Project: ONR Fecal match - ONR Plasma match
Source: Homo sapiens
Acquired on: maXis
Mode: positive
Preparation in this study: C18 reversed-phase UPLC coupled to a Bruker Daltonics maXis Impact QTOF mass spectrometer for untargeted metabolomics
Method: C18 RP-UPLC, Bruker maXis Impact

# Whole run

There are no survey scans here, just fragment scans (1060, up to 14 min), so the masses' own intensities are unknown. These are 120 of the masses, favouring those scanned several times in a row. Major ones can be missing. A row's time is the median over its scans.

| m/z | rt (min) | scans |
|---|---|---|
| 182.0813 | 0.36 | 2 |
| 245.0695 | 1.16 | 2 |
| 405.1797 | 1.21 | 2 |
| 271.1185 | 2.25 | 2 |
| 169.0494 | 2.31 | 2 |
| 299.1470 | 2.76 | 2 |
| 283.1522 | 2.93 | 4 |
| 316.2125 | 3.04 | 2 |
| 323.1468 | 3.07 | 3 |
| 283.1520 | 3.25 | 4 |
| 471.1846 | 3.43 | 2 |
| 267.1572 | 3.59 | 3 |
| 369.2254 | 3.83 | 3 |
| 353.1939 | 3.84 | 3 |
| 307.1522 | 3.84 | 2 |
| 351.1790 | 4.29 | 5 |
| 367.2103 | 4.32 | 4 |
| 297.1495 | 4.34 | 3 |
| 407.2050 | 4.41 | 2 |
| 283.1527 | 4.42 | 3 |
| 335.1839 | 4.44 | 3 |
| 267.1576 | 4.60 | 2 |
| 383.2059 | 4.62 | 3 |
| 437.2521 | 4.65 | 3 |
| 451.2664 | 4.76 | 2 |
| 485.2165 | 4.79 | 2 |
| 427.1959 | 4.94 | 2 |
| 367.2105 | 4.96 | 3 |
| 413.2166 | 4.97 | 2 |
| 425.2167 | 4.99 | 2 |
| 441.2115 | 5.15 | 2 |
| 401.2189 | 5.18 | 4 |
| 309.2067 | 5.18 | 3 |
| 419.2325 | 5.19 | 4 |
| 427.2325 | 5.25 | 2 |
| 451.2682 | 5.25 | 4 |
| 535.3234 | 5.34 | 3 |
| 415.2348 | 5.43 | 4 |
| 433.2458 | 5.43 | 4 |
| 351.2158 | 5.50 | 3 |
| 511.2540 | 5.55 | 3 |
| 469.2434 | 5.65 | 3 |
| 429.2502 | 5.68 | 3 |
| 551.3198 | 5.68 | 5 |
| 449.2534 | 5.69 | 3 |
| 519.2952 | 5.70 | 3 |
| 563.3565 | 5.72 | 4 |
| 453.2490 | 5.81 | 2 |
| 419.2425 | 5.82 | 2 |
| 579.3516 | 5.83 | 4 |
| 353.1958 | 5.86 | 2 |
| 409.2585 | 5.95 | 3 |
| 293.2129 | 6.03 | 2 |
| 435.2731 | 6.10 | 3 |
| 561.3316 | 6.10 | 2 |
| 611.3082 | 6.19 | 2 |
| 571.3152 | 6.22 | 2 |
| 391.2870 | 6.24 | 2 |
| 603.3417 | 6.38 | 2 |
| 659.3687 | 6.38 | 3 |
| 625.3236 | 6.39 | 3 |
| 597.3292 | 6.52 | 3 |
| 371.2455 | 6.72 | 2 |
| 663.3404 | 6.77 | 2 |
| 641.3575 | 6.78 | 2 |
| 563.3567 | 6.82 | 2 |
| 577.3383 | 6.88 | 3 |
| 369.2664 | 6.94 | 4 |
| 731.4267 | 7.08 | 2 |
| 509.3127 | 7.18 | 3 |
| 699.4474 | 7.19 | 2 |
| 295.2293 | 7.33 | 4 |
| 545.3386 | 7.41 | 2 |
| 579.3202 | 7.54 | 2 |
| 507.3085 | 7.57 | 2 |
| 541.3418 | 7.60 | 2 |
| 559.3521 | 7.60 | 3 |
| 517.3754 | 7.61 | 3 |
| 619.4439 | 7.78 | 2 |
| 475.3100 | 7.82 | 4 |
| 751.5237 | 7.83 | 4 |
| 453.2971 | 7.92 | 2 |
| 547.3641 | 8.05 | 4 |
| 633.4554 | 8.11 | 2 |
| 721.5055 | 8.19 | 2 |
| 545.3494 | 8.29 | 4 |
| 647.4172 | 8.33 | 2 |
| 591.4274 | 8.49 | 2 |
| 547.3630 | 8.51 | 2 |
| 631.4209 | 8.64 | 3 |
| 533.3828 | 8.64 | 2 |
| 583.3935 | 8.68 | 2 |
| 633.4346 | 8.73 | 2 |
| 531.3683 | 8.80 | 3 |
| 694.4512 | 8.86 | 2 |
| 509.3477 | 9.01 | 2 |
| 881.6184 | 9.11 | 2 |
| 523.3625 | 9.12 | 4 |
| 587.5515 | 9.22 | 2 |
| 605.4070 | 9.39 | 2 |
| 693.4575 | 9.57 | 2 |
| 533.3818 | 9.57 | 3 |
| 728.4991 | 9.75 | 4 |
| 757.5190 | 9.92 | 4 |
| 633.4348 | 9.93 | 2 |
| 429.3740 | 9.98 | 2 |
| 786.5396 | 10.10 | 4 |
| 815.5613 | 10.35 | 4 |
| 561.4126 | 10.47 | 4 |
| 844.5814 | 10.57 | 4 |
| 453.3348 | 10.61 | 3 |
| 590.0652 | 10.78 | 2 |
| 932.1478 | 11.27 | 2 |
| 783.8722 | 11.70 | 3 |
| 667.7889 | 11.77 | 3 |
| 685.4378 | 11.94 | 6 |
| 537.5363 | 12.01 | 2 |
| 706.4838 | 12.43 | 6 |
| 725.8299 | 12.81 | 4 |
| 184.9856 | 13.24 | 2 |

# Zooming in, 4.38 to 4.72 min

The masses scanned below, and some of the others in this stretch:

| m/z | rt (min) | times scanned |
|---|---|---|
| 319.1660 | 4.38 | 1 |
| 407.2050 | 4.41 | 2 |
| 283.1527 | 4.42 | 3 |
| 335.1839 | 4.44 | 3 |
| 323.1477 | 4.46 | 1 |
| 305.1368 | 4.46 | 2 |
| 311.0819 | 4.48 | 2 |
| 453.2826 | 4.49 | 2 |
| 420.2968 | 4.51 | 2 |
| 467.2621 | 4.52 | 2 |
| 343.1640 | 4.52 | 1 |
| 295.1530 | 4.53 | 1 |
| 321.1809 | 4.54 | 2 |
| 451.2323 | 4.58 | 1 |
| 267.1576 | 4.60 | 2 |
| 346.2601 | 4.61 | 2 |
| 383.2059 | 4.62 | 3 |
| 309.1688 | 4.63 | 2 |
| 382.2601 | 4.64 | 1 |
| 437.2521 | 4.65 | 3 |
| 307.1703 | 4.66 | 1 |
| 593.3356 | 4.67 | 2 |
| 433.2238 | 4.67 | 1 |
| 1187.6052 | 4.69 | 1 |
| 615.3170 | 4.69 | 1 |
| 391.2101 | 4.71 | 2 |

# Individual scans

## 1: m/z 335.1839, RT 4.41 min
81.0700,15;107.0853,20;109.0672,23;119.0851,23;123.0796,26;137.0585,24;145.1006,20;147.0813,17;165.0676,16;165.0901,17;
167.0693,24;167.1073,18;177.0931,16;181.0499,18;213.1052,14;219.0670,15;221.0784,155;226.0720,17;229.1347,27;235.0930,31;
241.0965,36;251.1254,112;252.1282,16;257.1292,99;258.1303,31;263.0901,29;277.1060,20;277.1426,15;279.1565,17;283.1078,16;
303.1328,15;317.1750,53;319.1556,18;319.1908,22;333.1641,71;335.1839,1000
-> Best ion formula, uncertain: C17H28NaO5+. This scan alone may not settle the call.
Structure candidates for C17H28O5 [M+Na]+, most likely first: Arteether, CCOC1OC2OC3(C)CCC4C(C)CCC(C1C)C24OO3: 24%; none of these: 76%
Peak assignments: 335.1839 = C17H28NaO5+ (precursor); 319.1556 = C16H24NaO5+; 317.1750 = C17H26NaO4+; 279.1565 = C14H24NaO4+; 277.1060 = C13H18NaO5+; 263.0901 = C12H16NaO5+; 251.1254 = C12H20NaO4+; 235.0930 = C11H16NaO4+; 221.0784 = C10H14NaO4+; 177.0931 = C11H13O2+; 167.1073 = C10H15O2+; 147.0813 = C10H11O+; 81.0700 = C6H9+

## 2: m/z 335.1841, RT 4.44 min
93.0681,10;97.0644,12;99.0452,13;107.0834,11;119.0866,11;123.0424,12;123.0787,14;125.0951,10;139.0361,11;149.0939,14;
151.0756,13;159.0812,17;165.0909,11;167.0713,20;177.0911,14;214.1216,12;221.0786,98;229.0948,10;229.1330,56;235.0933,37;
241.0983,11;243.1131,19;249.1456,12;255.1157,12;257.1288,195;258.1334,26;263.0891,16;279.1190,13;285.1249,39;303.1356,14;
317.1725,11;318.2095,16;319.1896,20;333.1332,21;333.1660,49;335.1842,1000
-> Best ion formula, uncertain: C17H28NaO5+. This scan alone may not settle the call.

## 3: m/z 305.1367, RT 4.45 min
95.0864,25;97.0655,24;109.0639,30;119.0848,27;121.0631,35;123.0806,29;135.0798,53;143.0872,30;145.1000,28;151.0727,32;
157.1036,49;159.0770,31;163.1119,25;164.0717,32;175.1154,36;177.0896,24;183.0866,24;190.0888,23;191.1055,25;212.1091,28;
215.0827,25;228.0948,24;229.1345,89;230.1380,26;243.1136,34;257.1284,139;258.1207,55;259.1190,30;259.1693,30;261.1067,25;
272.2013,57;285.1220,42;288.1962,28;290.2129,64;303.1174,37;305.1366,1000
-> Best ion formula, uncertain: C15H22NaO5+. This scan alone may not settle the call.

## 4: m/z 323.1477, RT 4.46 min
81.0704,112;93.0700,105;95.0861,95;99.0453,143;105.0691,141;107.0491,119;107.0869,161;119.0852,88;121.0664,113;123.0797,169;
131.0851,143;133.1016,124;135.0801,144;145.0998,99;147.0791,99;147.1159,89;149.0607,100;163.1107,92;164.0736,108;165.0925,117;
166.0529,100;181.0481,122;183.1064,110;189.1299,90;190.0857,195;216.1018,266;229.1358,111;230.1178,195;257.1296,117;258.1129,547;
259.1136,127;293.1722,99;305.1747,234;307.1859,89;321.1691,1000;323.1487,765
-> Best ion formula, uncertain: C15H24NaO6+. Another ion of the same compound would help confirm this.
Peak assignments: 323.1487 = C15H24NaO6+ (precursor); 189.1299 = C13H17O+; 165.0925 = C10H13O2+; 149.0607 = C9H9O2+; 133.1016 = C10H13+; 121.0664 = C8H9O+; 107.0869 = C8H11+; 107.0491 = C7H7O+; 99.0453 = C5H7O2+; 95.0861 = C7H11+; 93.0700 = C7H9+; 81.0704 = C6H9+

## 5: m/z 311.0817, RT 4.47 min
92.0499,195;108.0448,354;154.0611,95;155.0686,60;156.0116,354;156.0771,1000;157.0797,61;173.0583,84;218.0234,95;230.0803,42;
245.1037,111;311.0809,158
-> Likely Sulfadimethoxine, COc1cc(NS(=O)(=O)c2ccc(N)cc2)nc(OC)n1 (C12H14N4O4S, [M+H]+). Class: Benzene and substituted derivatives.
Structure candidates for C12H14N4O4S [M+H]+, most likely first: Sulfadimethoxine, COc1cc(NS(=O)(=O)c2ccc(N)cc2)nc(OC)n1: 79%; sulphamoprine, COc1cc(OC)nc(NS(=O)(=O)c2ccc(N)cc2)n1: 9%; Sulfadoxine, COc1ncnc(NS(=O)(=O)c2ccc(N)cc2)c1OC: 5%; none of these: 7%
Peak assignments: 311.0809 = C12H15N4O4S+ (precursor); 245.1037 = C12H13N4O2+; 218.0234 = C6H8N3O4S+ (piece *S(=O)(=O)Nc1cc(OC)nc(OC)n1); 156.0771 = C6H10N3O2+ (piece *Nc1cc(OC)nc(OC)n1); 156.0116 = C6H6NO2S+ (piece *S(=O)(=O)c1ccc(N)cc1); 154.0611 = C6H8N3O2+ (piece *Nc1cc(OC)nc(OC)n1); 108.0448 = C6H6NO+; 92.0499 = C6H6N+ (piece *c1ccc(N)cc1)

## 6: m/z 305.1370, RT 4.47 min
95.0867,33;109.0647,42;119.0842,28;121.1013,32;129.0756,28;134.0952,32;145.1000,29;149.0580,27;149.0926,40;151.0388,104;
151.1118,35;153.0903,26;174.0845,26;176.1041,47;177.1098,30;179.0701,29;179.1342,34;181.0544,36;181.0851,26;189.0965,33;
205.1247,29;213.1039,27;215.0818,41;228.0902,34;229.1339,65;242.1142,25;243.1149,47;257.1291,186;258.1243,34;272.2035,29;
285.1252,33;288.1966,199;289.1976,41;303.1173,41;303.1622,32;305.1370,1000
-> Best ion formula, uncertain: C15H22NaO5+. This scan alone may not settle the call.

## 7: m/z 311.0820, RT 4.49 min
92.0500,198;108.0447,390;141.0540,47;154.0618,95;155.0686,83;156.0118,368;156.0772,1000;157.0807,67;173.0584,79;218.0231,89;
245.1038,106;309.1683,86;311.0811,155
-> Likely Sulfadimethoxine, COc1cc(NS(=O)(=O)c2ccc(N)cc2)nc(OC)n1 (C12H14N4O4S, [M+H]+). Class: Benzene and substituted derivatives.
Structure candidates for C12H14N4O4S [M+H]+, most likely first: Sulfadimethoxine, COc1cc(NS(=O)(=O)c2ccc(N)cc2)nc(OC)n1: 78%; sulphamoprine, COc1cc(OC)nc(NS(=O)(=O)c2ccc(N)cc2)n1: 9%; Sulfadoxine, COc1ncnc(NS(=O)(=O)c2ccc(N)cc2)c1OC: 5%; none of these: 8%
Peak assignments: 311.0811 = C12H15N4O4S+ (precursor); 245.1038 = C12H13N4O2+; 218.0231 = C6H8N3O4S+ (piece *S(=O)(=O)Nc1cc(OC)nc(OC)n1); 156.0772 = C6H10N3O2+ (piece *Nc1cc(OC)nc(OC)n1); 156.0118 = C6H6NO2S+ (piece *S(=O)(=O)c1ccc(N)cc1); 154.0618 = C6H8N3O2+ (piece *Nc1cc(OC)nc(OC)n1); 108.0447 = C6H6NO+; 92.0500 = C6H6N+ (piece *c1ccc(N)cc1)

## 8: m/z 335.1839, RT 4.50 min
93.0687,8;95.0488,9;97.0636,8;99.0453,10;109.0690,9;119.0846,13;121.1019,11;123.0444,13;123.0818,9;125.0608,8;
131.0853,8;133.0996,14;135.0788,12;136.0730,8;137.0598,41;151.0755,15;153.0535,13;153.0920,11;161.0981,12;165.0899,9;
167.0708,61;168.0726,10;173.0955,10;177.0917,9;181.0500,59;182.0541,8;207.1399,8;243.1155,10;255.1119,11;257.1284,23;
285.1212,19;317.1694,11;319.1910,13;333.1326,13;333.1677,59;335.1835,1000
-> Best ion formula, uncertain: C17H28NaO5+. This scan alone may not settle the call.
Structure candidates for C17H28O5 [M+Na]+, most likely first: Arteether, CCOC1OC2OC3(C)CCC4C(C)CCC(C1C)C24OO3: 24%; none of these: 76%
Peak assignments: 335.1835 = C17H28NaO5+ (precursor); 207.1399 = C13H19O2+; 177.0917 = C11H13O2+; 167.0708 = C9H11O3+; 161.0981 = C11H13O+; 153.0920 = C9H13O2+; 151.0755 = C9H11O2+; 137.0598 = C8H9O2+; 135.0788 = C7H12NaO+; 125.0608 = C7H9O2+; 123.0818 = C8H11O+; 123.0444 = C7H7O2+; 121.1019 = C9H13+; 99.0453 = C5H7O2+

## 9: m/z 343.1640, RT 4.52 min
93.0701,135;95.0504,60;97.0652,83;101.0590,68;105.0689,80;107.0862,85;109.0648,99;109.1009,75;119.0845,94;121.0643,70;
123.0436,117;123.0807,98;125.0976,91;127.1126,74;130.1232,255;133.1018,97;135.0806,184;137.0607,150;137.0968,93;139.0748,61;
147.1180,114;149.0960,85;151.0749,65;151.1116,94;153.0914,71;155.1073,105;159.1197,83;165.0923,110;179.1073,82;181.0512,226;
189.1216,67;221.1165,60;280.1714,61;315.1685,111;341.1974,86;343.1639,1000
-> Ion C17H24N2NaO4+, likely [M+Na]+ of C17H24N2O4; structure open. Another ion of the same compound would help confirm this.
Peak assignments: 343.1639 = C17H24N2NaO4+ (precursor); 315.1685 = C16H24N2NaO3+; 181.0512 = C9H9O4+; 179.1073 = C11H15O2+; 165.0923 = C10H13O2+; 155.1073 = C9H15O2+; 153.0914 = C9H13O2+; 147.1180 = C11H15+; 137.0968 = C9H13O+; 137.0607 = C8H9O2+; 135.0806 = C9H11O+; 133.1018 = C10H13+; 130.1232 = C7H16NO+; 127.1126 = C8H15O+; 125.0976 = C8H13O+; 123.0807 = C8H11O+; 109.0648 = C7H9O+; 107.0862 = C8H11+; 101.0590 = C5H9O2+; 97.0652 = C6H9O+; 95.0504 = C6H7O+; 93.0701 = C7H9+

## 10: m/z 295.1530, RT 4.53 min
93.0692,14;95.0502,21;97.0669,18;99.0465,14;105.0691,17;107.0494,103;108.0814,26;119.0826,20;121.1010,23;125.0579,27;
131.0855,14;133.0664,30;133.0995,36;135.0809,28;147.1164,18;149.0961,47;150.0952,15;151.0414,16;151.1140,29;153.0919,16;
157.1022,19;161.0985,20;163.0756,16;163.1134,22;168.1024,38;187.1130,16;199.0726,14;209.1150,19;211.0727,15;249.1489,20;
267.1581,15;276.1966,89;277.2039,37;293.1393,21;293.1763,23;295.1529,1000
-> Best ion formula, uncertain: C16H23O5+.
Peak assignments: 295.1529 = C16H23O5+ (precursor); 267.1581 = C15H23O4+; 249.1489 = C15H21O3+; 187.1130 = C13H15O+; 163.1134 = C11H15O+; 163.0756 = C10H11O2+; 161.0985 = C11H13O+; 157.1022 = C12H13+; 153.0919 = C9H13O2+; 151.1140 = C10H15O+; 151.0414 = C8H7O3+; 149.0961 = C10H13O+; 147.1164 = C11H15+; 135.0809 = C9H11O+; 133.0664 = C9H9O+; 131.0855 = C10H11+; 121.1010 = C9H13+; 107.0494 = C7H7O+; 105.0691 = C8H9+; 97.0669 = C6H9O+; 95.0502 = C6H7O+; 93.0692 = C7H9+

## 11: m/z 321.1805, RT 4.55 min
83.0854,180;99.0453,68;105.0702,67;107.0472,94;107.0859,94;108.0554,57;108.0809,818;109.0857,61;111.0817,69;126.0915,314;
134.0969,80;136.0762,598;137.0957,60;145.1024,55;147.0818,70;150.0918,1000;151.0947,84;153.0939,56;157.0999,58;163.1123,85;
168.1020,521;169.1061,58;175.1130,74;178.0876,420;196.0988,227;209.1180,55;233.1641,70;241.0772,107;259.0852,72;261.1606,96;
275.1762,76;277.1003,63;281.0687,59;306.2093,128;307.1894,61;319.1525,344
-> Appears at about the same time as scan 9, and together they fit one molecule, C17H24N2O4, as [M+Na]+ there and [M+H]+ here. That would make the ion C17H25N2O4+.
Peak assignments: 275.1762 = C16H23N2O2+; 261.1606 = C15H21N2O2+; 233.1641 = C14H21N2O+; 209.1180 = C12H17O3+; 196.0988 = C10H14NO3+; 178.0876 = C10H12NO2+; 175.1130 = C12H15O+; 168.1020 = C9H14NO2+; 163.1123 = C11H15O+; 157.0999 = C12H13+; 150.0918 = C9H12NO+; 147.0818 = C10H11O+; 145.1024 = C11H13+; 137.0957 = C9H13O+; 136.0762 = C8H10NO+; 134.0969 = C9H12N+; 126.0915 = C7H12NO+; 111.0817 = C7H11O+; 108.0809 = C7H10N+; 107.0859 = C8H11+; 107.0472 = C2H7N2O3+; 105.0702 = C8H9+; 99.0453 = C5H7O2+; 83.0854 = C6H11+

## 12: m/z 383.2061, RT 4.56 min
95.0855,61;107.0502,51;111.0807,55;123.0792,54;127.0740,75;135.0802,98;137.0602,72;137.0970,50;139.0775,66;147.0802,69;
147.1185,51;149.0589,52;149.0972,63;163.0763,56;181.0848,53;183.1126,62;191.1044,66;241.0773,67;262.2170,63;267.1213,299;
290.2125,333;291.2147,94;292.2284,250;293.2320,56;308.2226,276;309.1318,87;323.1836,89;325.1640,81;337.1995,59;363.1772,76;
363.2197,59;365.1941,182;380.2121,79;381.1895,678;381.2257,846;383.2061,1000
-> Best ion formula, uncertain: C18H32NaO7+.

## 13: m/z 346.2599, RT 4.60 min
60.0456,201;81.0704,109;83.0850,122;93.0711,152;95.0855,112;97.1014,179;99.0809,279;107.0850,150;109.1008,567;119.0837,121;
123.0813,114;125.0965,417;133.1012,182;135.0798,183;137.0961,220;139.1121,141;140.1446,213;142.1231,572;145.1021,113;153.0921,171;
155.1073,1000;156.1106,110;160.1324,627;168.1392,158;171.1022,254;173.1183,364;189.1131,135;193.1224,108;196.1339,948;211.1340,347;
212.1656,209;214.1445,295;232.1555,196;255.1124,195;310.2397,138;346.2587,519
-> Ion C18H36NO5+, likely [M+H]+ of C18H35NO5; structure open.
Peak assignments: 346.2587 = C18H36NO5+ (precursor); 310.2397 = C18H32NO3+; 232.1555 = C11H22NO4+; 214.1445 = C11H20NO3+; 212.1656 = C12H22NO2+; 189.1131 = C9H17O4+; 173.1183 = C9H17O3+; 171.1022 = C9H15O3+; 168.1392 = C10H18NO+; 160.1324 = C8H18NO2+; 155.1073 = C9H15O2+; 153.0921 = C9H13O2+; 145.1021 = C11H13+; 142.1231 = C8H16NO+; 140.1446 = C9H18N+; 139.1121 = C9H15O+; 137.0961 = C9H13O+; 135.0798 = C9H11O+; 133.1012 = C10H13+; 125.0965 = C8H13O+; 123.0813 = C8H11O+; 109.1008 = C8H13+; 107.0850 = C8H11+; 99.0809 = C6H11O+; 97.1014 = C7H13+; 95.0855 = C7H11+; 93.0711 = C7H9+; 83.0850 = C6H11+; 81.0704 = C6H9+; 60.0456 = C2H6NO+

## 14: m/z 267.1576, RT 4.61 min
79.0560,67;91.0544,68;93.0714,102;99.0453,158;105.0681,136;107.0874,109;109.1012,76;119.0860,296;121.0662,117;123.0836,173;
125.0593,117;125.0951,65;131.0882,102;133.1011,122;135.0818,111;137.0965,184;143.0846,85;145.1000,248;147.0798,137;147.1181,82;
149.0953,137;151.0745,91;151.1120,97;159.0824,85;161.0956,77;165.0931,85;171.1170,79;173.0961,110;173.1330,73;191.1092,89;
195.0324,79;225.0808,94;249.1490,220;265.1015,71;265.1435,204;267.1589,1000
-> The ion is C15H23O4+.
Structure candidates, most likely first: CC1=COC2OC3(C)CCC4C(C)CCC1C24OO3 as [M+H]+: 16%; Dihydroartemisinin, CC1CCC2C(C)C(O)OC3OC4(C)CCC1C32OO4 as [M+H-H2O]+: 3%; Sporol, CC12CCC3(CO1)C1(C2)OC2CC(CO)(O1)C3(C)C2 as [M+H]+: 3%; none of these: 78%
Peak assignments: 267.1589 = C15H23O4+ (precursor); 249.1490 = C15H21O3+; 191.1092 = C12H15O2+; 173.1330 = C13H17+; 173.0961 = C12H13O+; 171.1170 = C13H15+; 165.0931 = C10H13O2+; 161.0956 = C11H13O+; 151.1120 = C10H15O+; 151.0745 = C9H11O2+; 149.0953 = C10H13O+; 147.1181 = C11H15+; 147.0798 = C10H11O+; 145.1000 = C11H13+; 143.0846 = C11H11+; 137.0965 = C9H13O+; 135.0818 = C9H11O+; 133.1011 = C10H13+; 125.0951 = C8H13O+; 125.0593 = C7H9O2+; 121.0662 = C8H9O+; 119.0860 = C9H11+; 109.1012 = C8H13+; 107.0874 = C8H11+; 99.0453 = C5H7O2+; 93.0714 = C7H9+; 91.0544 = C7H7+; 79.0560 = C6H7+

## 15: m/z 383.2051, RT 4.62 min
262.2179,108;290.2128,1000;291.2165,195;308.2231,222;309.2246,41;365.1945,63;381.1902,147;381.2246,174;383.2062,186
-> Best ion formula, uncertain: C18H32NaO7+. This scan alone may not settle the call.
Peak assignments: 383.2062 = C18H32NaO7+ (precursor); 365.1945 = C18H30NaO6+

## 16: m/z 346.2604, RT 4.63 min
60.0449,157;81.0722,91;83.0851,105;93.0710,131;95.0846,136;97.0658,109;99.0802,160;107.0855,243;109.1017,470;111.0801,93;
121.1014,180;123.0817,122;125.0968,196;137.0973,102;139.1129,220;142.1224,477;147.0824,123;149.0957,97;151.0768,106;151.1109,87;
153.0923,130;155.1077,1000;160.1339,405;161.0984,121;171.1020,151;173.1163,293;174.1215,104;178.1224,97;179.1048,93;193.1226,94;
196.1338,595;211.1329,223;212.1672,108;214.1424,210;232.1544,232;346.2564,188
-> Ion C18H36NO5+, likely [M+H]+ of C18H35NO5; structure open.
Peak assignments: 346.2564 = C18H36NO5+ (precursor); 232.1544 = C11H22NO4+; 214.1424 = C11H20NO3+; 212.1672 = C12H22NO2+; 178.1224 = C11H16NO+; 173.1163 = C9H17O3+; 171.1020 = C9H15O3+; 161.0984 = C11H13O+; 160.1339 = C8H18NO2+; 155.1077 = C9H15O2+; 153.0923 = C9H13O2+; 151.1109 = C10H15O+; 151.0768 = C9H11O2+; 149.0957 = C10H13O+; 147.0824 = C10H11O+; 142.1224 = C8H16NO+; 139.1129 = C9H15O+; 137.0973 = C9H13O+; 125.0968 = C8H13O+; 123.0817 = C8H11O+; 121.1014 = C9H13+; 111.0801 = C7H11O+; 109.1017 = C8H13+; 107.0855 = C8H11+; 99.0802 = C6H11O+; 97.0658 = C6H9O+; 95.0846 = C7H11+; 93.0710 = C7H9+; 83.0851 = C6H11+; 60.0449 = C2H6NO+

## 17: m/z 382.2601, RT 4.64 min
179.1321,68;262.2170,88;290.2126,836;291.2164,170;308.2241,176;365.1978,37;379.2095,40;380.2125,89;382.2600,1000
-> Ion C21H36NO5+, likely [M+H]+ of C21H35NO5; structure open.
Peak assignments: 382.2600 = C21H36NO5+ (precursor); 308.2241 = C18H30NO3+; 290.2126 = C18H28NO2+; 262.2170 = C17H28NO+

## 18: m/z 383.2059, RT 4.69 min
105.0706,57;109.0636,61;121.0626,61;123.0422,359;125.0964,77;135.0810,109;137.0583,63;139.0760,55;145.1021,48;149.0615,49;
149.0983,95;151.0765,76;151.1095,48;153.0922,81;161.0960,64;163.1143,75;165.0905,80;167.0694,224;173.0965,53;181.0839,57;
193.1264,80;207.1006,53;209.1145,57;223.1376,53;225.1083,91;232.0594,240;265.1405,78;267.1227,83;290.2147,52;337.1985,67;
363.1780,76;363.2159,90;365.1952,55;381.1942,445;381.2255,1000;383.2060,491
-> Best ion formula, uncertain: C18H32NaO7+. This scan alone may not settle the call.

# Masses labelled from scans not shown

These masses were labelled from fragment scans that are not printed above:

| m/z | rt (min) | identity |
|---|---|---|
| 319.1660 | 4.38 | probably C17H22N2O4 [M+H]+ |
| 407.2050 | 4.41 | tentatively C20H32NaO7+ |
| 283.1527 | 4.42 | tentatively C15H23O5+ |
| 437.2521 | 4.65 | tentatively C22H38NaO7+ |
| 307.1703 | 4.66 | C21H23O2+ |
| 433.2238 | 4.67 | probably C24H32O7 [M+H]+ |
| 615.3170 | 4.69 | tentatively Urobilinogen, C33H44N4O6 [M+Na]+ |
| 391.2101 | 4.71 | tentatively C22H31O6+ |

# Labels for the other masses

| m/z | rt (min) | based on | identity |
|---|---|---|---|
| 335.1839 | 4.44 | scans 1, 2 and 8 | tentatively C17H28NaO5+ |
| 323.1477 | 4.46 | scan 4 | tentatively C15H24NaO6+ |
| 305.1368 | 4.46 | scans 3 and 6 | tentatively C15H22NaO5+ |
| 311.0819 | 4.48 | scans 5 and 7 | likely Sulfadimethoxine, C12H14N4O4S [M+H]+, often an added standard |
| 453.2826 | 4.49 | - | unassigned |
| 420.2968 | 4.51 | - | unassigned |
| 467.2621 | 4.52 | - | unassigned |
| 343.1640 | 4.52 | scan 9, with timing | probably [M+Na]+ of the molecule that gives 321.1809 (C17H24N2O4) |
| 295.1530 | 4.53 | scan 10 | tentatively C16H23O5+ |
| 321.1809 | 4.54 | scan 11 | probably C17H24N2O4 [M+H]+ |
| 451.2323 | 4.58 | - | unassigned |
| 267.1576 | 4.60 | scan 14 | C15H23O4+ |
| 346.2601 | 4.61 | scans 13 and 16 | probably C18H35NO5 [M+H]+ |
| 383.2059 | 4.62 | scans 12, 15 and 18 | tentatively C18H32NaO7+ |
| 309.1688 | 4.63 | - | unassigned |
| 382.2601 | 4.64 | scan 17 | probably C21H35NO5 [M+H]+ |
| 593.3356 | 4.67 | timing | probably [M+H]+ of the molecule that gives 615.3170 (tentatively Urobilinogen) |
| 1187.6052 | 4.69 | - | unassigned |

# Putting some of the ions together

- At 4.54 min, 2 masses probably come from one molecule, C17H24N2O4: 321.1809 [M+H]+ and 343.1640 [M+Na]+.
- At 4.69 min, 2 masses probably come from one molecule, tentatively Urobilinogen (C33H44N4O6): 615.3170 [M+Na]+ and 593.3356 [M+H]+.